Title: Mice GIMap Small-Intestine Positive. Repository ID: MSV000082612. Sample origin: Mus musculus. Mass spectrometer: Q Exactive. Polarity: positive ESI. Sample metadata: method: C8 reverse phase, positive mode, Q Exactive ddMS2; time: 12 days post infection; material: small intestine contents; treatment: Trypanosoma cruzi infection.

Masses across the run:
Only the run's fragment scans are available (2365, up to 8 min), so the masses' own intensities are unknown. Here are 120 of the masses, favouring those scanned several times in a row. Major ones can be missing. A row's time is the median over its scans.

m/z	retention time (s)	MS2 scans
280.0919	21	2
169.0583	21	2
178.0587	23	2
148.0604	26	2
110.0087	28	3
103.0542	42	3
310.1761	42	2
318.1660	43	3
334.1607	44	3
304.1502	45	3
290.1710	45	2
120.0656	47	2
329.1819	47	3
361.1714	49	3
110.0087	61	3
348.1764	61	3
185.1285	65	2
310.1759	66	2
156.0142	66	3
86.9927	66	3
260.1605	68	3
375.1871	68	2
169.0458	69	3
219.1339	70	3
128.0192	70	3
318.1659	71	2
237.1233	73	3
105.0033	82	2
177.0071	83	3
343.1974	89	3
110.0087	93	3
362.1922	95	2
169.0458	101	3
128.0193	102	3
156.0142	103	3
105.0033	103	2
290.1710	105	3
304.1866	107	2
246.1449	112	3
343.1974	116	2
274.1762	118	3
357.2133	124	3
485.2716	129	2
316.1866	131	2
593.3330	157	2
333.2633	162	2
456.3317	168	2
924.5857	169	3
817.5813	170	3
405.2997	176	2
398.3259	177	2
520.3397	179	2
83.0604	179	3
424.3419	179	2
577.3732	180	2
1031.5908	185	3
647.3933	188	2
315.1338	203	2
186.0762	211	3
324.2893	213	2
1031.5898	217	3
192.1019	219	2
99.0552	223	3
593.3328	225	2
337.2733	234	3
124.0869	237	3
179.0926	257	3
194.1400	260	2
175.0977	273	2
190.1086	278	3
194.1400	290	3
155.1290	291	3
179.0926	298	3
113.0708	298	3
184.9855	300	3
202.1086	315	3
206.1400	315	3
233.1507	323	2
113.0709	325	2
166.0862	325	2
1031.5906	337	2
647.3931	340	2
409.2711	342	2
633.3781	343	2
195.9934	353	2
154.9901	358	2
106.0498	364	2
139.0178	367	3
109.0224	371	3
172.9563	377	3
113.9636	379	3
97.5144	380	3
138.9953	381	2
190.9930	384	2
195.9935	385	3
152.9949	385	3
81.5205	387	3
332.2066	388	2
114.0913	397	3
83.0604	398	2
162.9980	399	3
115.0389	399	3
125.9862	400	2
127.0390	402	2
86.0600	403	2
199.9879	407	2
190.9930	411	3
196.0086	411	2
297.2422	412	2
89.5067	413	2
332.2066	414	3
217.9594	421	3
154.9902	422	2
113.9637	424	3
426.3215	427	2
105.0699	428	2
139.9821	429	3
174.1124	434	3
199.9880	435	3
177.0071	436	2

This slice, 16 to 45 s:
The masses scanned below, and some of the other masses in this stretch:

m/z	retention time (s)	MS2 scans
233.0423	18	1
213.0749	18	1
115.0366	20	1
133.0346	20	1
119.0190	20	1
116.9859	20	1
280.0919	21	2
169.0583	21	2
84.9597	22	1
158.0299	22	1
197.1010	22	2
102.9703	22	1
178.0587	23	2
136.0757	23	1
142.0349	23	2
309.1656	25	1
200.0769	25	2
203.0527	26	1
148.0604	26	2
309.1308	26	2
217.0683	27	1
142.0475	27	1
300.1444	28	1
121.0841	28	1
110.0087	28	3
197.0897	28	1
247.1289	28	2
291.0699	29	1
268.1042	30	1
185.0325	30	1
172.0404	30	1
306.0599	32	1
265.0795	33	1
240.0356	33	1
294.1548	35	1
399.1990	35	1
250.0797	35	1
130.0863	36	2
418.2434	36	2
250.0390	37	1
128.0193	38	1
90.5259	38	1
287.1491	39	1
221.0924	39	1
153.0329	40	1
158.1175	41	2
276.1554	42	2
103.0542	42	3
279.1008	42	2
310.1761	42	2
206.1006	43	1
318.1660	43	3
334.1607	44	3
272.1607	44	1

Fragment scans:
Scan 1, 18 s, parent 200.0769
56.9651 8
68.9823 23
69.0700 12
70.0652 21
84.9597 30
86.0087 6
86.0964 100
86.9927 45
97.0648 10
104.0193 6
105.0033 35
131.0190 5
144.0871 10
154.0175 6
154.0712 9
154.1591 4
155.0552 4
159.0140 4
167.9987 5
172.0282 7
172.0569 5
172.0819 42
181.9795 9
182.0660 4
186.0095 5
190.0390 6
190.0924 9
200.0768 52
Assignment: Best ion formula, uncertain: C6H10N5O3+. Possibly formed in the source. Much of the strong signal is not assigned to this ion.

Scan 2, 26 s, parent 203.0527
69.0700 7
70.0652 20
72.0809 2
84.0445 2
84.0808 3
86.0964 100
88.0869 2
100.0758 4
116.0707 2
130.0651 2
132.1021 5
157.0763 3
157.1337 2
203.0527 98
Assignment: Unknown.

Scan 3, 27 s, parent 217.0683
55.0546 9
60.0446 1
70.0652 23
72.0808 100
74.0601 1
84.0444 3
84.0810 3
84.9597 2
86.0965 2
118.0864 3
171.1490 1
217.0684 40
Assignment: By mass alone: 70.0652 C4H8N+, 55.0546 C4H7+. Possible markers: 70.0652 (proline immonium).

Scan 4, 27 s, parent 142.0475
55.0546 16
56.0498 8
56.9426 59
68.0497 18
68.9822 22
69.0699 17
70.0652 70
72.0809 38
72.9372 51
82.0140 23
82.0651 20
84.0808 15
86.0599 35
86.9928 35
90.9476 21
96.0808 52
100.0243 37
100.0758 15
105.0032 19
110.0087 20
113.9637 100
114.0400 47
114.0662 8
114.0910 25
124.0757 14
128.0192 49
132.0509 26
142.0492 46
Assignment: Best ion formula, uncertain: C4H9NNaO3+. A better scan would help confirm this. Much of the strong signal is not assigned to this ion.

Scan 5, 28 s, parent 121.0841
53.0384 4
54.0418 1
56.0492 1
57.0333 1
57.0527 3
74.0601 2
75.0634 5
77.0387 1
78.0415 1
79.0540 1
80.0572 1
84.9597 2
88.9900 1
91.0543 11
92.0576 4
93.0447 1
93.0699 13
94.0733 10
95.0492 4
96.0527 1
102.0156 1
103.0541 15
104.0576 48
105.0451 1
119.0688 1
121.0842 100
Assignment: The ion is C8H10N+. The selected precursor is its M+1 isotope peak.

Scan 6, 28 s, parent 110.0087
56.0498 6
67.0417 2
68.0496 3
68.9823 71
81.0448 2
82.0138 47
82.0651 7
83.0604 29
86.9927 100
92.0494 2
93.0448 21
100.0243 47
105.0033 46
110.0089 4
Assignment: Probably not a sample metabolite as such: magnesium adduct ion, MgC3H4NO2+.

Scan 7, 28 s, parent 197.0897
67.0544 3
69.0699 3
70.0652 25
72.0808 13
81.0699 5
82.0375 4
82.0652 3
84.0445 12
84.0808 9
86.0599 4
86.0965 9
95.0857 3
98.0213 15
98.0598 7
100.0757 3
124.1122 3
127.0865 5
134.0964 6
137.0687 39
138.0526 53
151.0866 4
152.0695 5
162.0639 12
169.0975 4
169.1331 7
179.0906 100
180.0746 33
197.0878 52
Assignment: Neutral losses: C2H4O2 to 137.0687. By mass alone: 98.0598 C5H8NO+, 86.0965 C5H12N+, 84.0808 C5H10N+, 84.0445 C4H6NO+, 72.0808 C4H10N+, 70.0652 C4H8N+. Possible markers: 70.0652 (proline immonium).

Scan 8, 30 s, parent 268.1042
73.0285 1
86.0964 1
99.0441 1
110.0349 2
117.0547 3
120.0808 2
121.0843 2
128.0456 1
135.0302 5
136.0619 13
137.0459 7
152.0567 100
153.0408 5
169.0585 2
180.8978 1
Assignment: Level 2: 2'-Deoxyguanosine | C10H13N5O4 | [M+H]+ | Nc1nc2c(ncn2C2CC(O)C(CO)O2)c(=O)[nH]1 Regioisomers cannot be ruled out by MS2.
Peak assignments: 153.0408 = C5H5N4O2+ loss of C5H9NO2 | 152.0567 = C5H6N5O+ protonated guanine | 135.0302 = C5H3N4O+ loss of C5H11NO3 | 128.0456 = C4H6N3O2+ loss of C6H8N2O2 | 117.0547 = C5H9O3+ from *C1CC(O)C(CO)O1 | 110.0349 = C4H4N3O+ loss of C6H10N2O3 | 99.0441 = C5H7O2+ loss of C5H7N5O2 | 73.0285 = C3H5O2+ loss of C7H9N5O2

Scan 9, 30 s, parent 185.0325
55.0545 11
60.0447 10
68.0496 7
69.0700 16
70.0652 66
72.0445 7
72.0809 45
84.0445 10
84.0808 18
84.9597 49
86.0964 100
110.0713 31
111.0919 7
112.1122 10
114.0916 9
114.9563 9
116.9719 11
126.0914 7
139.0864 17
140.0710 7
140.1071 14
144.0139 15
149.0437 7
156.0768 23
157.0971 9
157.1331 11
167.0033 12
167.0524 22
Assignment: Best ion formula, uncertain: C5H10KN2O3+. A better scan would help confirm this. Much of the strong signal is not assigned to this ion.

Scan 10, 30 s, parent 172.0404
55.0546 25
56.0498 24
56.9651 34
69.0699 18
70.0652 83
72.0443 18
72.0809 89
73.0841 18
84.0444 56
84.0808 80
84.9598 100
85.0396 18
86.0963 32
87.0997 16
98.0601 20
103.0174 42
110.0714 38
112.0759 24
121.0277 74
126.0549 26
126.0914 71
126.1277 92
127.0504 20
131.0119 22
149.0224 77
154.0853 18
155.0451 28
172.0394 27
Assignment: Best ion formula, uncertain: C5H11NNaO2S+.

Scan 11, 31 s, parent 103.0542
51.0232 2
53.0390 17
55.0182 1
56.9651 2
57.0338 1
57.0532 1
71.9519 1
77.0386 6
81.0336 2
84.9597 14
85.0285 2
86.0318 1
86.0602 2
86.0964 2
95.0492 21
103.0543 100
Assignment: The ion is C8H7+.

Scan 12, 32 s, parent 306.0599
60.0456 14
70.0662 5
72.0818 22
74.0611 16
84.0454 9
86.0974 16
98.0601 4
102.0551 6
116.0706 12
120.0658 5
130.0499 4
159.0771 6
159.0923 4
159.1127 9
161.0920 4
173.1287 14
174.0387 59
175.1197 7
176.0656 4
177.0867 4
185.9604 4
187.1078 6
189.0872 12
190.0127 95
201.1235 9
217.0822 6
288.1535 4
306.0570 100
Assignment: Comes out with scan 8, and the two masses fit one molecule, C10H13N5O4, as [M+H]+ there and [M+K]+ here. From this scan alone: By mass alone: 116.0706 C5H10NO2+, 102.0551 C4H8NO2+.

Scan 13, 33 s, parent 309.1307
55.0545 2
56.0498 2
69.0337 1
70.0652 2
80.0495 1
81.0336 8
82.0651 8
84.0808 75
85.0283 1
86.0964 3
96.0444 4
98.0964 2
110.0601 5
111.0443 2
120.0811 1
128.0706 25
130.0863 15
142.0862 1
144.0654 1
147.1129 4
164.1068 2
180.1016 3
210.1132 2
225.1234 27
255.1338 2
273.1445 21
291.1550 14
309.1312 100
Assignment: By mass alone: 130.0863 C6H12NO2+, 128.0706 C6H10NO2+, 110.0601 C6H8NO+, 96.0444 C5H6NO+, 84.0808 C5H10N+, 82.0651 C5H8N+, 81.0336 C5H5O+. Possible markers: 84.0808 (lysine or pipecolate immonium).

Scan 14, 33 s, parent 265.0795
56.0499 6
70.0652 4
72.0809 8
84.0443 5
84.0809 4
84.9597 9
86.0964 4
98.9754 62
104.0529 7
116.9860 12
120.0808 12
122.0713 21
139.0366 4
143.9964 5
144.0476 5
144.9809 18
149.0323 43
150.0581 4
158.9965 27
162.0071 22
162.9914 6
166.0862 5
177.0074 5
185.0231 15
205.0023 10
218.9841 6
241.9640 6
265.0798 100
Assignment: The ion is C10H14N2NaO5+.

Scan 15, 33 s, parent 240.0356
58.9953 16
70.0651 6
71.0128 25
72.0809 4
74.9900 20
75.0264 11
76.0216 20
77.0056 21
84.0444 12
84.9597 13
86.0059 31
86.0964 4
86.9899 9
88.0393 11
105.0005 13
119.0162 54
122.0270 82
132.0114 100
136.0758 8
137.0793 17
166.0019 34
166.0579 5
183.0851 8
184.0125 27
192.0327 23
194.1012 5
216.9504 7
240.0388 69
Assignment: Candidate ion formulas, none certain: C7H14NO4S2+ 0.81. Top candidate: [M+H]+ of C7H13NO4S2. Under C7H14NO4S2+: fragments: 192.0327 C6H10NO4S+, 132.0114 C4H6NO2S+, 122.0270 C3H8NO2S+, 119.0162 C4H7O2S+, 105.0005 C3H5O2S+, 88.0393 C3H6NO2+, 86.9899 C3H3OS+, 86.0964 C5H12N+, 86.0059 C3H4NS+, 84.0444 C4H6NO+, 77.0056 C2H5OS+, 76.0216 C2H6NS+, 75.0264 C3H7S+, 74.9900 C2H3OS+, 72.0809 C4H10N+, 71.0128 C3H3O2+, 70.0651 C4H8N+, 58.9953 C2H3S+. Neutral losses: CH4S to 192.0327.

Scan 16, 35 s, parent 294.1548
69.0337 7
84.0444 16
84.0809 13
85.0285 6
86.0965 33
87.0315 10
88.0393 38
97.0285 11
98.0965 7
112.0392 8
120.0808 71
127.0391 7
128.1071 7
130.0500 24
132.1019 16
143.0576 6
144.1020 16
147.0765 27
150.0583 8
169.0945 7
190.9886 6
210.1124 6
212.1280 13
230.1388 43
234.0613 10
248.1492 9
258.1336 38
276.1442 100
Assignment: C12H24NO7+; most likely C12H23NO7 as [M+H]+. No structure assigned.
Ranked candidates for C12H23NO7 [M+H]+: CC(C)CC(NC(C=O)C(O)C(O)C(O)CO)C(=O)O (7%) | CC(C)CC(NCC(=O)C(O)C(O)C(O)CO)C(=O)O (6%) | none of these (87%)
Peak assignments: 276.1442 = C12H22NO6+ loss of H2O | 258.1336 = C12H20NO5+ loss of 2 H2O | 248.1492 = C11H22NO5+ loss of CH2O2 | 230.1388 = C11H20NO4+ loss of CH2O2 + H2O | 212.1280 = C11H18NO3+ | 210.1124 = C11H16NO3+ | 144.1020 = C7H14NO2+ loss of C5H10O5 | 132.1019 = C6H14NO2+ loss of C6H10O5 | 130.0500 = C5H8NO3+ loss of C7H16O4 | 128.1071 = C7H14NO+ loss of C5H10O6 | 127.0391 = C6H7O3+ | 120.0808 = C8H10N+ | 112.0392 = C5H6NO2+ | 98.0965 = C6H12N+ loss of C6H12O7 | 97.0285 = C5H5O2+ | 88.0393 = C3H6NO2+ | 86.0965 = C5H12N+ | 85.0285 = C4H5O2+ | 84.0809 = C5H10N+ | 84.0444 = C4H6NO+ | 69.0337 = C4H5O+

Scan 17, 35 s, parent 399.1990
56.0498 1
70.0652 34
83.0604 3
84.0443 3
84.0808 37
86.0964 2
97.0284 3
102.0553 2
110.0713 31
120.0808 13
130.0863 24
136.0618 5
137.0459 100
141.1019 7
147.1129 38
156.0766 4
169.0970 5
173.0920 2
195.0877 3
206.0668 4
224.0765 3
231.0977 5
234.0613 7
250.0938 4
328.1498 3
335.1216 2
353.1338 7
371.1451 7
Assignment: Candidate ion formulas, none certain: C16H27N6O6+ 0.22. By mass alone: 147.1129 C6H15N2O2+, 141.1019 C7H13N2O+, 137.0459 C5H5N4O+, 136.0618 C5H6N5+, 130.0863 C6H12NO2+, 120.0808 C8H10N+, 110.0713 C5H8N3+, 84.0808 C5H10N+, 70.0652 C4H8N+. Possible markers: 110.0713 (histidine immonium), 84.0808 (lysine or pipecolate immonium), 70.0652 (proline immonium).

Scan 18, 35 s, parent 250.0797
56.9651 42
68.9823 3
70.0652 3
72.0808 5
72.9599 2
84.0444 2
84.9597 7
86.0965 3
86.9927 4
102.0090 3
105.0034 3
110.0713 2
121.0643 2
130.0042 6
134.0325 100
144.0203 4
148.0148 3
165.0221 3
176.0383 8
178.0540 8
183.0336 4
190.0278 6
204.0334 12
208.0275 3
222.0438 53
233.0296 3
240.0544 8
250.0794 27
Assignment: The ion is C9H13N3NaO4+. A better scan would help confirm this.

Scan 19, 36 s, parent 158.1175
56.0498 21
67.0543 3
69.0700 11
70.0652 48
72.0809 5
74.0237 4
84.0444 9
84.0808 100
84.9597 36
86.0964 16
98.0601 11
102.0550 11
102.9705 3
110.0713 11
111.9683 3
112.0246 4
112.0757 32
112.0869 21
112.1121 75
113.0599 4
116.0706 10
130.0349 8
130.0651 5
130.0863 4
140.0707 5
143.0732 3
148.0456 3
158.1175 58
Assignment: C8H16NO2+; most likely C8H15NO2 as [M+H]+. No structure assigned.
Peak assignments: 158.1175 = precursor | 116.0706 = C5H10NO2+ loss of C3H6 | 112.1121 = C7H14N+ loss of CH2O2 | 112.0757 = C6H10NO+ loss of C2H6O | 102.0550 = C4H8NO2+ loss of C4H8 | 98.0601 = C5H8NO+ loss of C3H8O | 86.0964 = C5H12N+ loss of C3H4O2 | 84.0808 = C5H10N+ loss of C3H6O2 | 84.0444 = C4H6NO+ loss of C4H10O | 74.0237 = C2H4NO2+ loss of C6H12 | 72.0809 = C4H10N+ loss of C4H6O2 | 70.0652 = C4H8N+ loss of C4H8O2 | 69.0700 = C5H9+ loss of C3H7NO2 | 56.0498 = C3H6N+ loss of C5H10O2

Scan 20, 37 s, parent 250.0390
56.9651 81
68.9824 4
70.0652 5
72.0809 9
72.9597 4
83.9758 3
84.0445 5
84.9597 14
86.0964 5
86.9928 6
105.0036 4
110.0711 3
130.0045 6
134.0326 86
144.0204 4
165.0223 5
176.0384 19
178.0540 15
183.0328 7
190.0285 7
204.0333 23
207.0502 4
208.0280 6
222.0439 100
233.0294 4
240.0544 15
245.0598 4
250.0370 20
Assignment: Neutral losses: CO to 222.0439, CH2O2 to 204.0333, C2H2O3 to 176.0384. By mass alone: 72.0809 C4H10N+.

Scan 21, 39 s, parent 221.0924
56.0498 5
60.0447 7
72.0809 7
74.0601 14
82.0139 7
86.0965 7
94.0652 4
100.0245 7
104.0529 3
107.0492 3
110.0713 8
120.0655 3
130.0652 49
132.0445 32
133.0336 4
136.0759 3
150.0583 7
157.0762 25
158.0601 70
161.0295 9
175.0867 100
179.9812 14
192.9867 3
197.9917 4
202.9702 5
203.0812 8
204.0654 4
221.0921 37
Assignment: Tentatively Oxindolylalanine, NC(CC1C(=O)Nc2ccccc21)C(=O)O (C11H12N2O3, [M+H]+).
Ranked candidates for C11H12N2O3 [M+H]+: Oxindolylalanine, NC(CC1C(=O)Nc2ccccc21)C(=O)O (61%) | O=C(O)C1CC2c3ccccc3NOC2N1 (4%) | 2-(3-amino-2-oxo-3,4-dihydro-1H-quinolin-4-yl)acetic acid, NC1C(=O)Nc2ccccc2C1CC(=O)O (4%) | O=C(O)C1CC2(O)c3ccccc3NC2N1 (3%) | none of these (28%)
Peak assignments: 221.0921 = precursor | 204.0654 = C11H10NO3+ loss of NH3 | 203.0812 = C11H11N2O2+ loss of H2O | 175.0867 = C10H11N2O+ loss of CH2O2 | 158.0601 = C10H8NO+ loss of CH5NO2 | 157.0762 = C10H9N2+ loss of CH2O2 + H2O | 132.0445 = C8H6NO+ loss of C3H7NO2 | 130.0652 = C9H8N+ loss of C2H5NO3 | 94.0652 = C6H8N+ loss of C5H5NO3 | 74.0601 = C3H8NO+ loss of C8H5NO2 | 60.0447 = C2H6NO+ loss of C9H7NO2 | 56.0498 = C3H6N+ loss of C8H7NO3

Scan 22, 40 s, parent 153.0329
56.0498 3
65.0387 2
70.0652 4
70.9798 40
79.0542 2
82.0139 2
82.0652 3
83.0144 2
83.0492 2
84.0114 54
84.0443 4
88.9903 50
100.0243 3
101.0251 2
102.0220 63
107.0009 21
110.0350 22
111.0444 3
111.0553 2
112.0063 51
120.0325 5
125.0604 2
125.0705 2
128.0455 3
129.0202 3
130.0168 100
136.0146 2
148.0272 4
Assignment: Probably not a sample metabolite as such: magnesium adduct ion, MgC5H9N2S+.

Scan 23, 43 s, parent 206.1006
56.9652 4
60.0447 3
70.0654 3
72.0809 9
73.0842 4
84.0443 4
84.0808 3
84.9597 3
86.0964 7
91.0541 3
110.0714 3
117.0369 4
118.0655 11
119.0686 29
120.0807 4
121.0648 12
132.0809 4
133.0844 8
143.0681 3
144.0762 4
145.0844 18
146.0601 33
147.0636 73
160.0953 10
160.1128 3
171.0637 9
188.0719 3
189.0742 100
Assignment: The ion is C11H13N2O2+. The selected precursor is its M+1 isotope peak.

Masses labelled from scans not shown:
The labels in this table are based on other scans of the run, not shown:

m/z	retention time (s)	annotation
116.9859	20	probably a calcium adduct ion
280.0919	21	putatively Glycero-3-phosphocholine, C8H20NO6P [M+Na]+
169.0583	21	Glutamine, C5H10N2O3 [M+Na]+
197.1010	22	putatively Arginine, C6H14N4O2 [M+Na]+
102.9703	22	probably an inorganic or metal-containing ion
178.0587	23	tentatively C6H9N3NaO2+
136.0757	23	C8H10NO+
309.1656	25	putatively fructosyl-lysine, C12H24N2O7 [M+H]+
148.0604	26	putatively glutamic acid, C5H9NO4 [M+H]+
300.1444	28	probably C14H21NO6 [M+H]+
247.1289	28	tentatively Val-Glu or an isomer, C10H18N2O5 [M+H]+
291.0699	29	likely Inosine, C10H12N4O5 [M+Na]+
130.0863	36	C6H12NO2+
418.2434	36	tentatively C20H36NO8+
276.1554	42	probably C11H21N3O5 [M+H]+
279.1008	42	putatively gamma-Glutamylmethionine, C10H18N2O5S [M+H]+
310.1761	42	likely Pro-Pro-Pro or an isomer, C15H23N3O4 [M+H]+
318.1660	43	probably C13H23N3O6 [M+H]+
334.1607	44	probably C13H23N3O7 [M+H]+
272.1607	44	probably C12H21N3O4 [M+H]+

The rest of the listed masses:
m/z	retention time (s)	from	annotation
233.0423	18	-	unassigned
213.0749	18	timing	probably [M+K]+ of the molecule that gives 197.1010 (putatively Arginine)
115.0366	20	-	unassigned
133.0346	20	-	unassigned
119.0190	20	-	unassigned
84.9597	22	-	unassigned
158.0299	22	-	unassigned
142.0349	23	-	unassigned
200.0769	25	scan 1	tentatively C6H10N5O3+ (the spectrum may be mixed)
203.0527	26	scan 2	unassigned
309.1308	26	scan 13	unassigned
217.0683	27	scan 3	unassigned
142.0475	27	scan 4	tentatively C4H9NNaO3+ (the spectrum may be mixed)
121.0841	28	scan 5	perhaps an isotope peak of C8H10N+
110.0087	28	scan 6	probably a magnesium adduct ion
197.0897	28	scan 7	unassigned
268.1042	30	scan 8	putatively 2'-Deoxyguanosine, C10H13N5O4 [M+H]+
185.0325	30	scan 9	tentatively C5H10KN2O3+ (the spectrum may be mixed)
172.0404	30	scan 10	tentatively C5H11NNaO2S+
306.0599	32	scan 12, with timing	probably [M+K]+ of the molecule that gives 268.1042 (putatively 2'-Deoxyguanosine)
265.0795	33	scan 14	probably C10H14N2NaO5+
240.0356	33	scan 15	unassigned
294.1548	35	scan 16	probably C12H23NO7 [M+H]+
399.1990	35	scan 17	unassigned
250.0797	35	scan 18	probably C9H13N3NaO4+
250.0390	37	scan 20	unassigned
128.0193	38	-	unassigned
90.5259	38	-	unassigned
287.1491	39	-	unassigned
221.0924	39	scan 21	tentatively Oxindolylalanine, C11H12N2O3 [M+H]+
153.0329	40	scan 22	probably a magnesium adduct ion
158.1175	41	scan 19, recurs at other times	probably C8H15NO2 [M+H]+ (perhaps background, or a peak's tail)
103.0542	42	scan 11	probably C8H7+
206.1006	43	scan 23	perhaps an isotope peak of C11H13N2O2+

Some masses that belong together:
- At 22 s, 2 masses probably come from one molecule, putatively Arginine (C6H14N4O2): 197.1010 [M+Na]+ and 213.0749 [M+K]+.
- At 30 s, 2 masses probably come from one molecule, putatively 2'-Deoxyguanosine (C10H13N5O4): 268.1042 [M+H]+ and 306.0599 [M+K]+.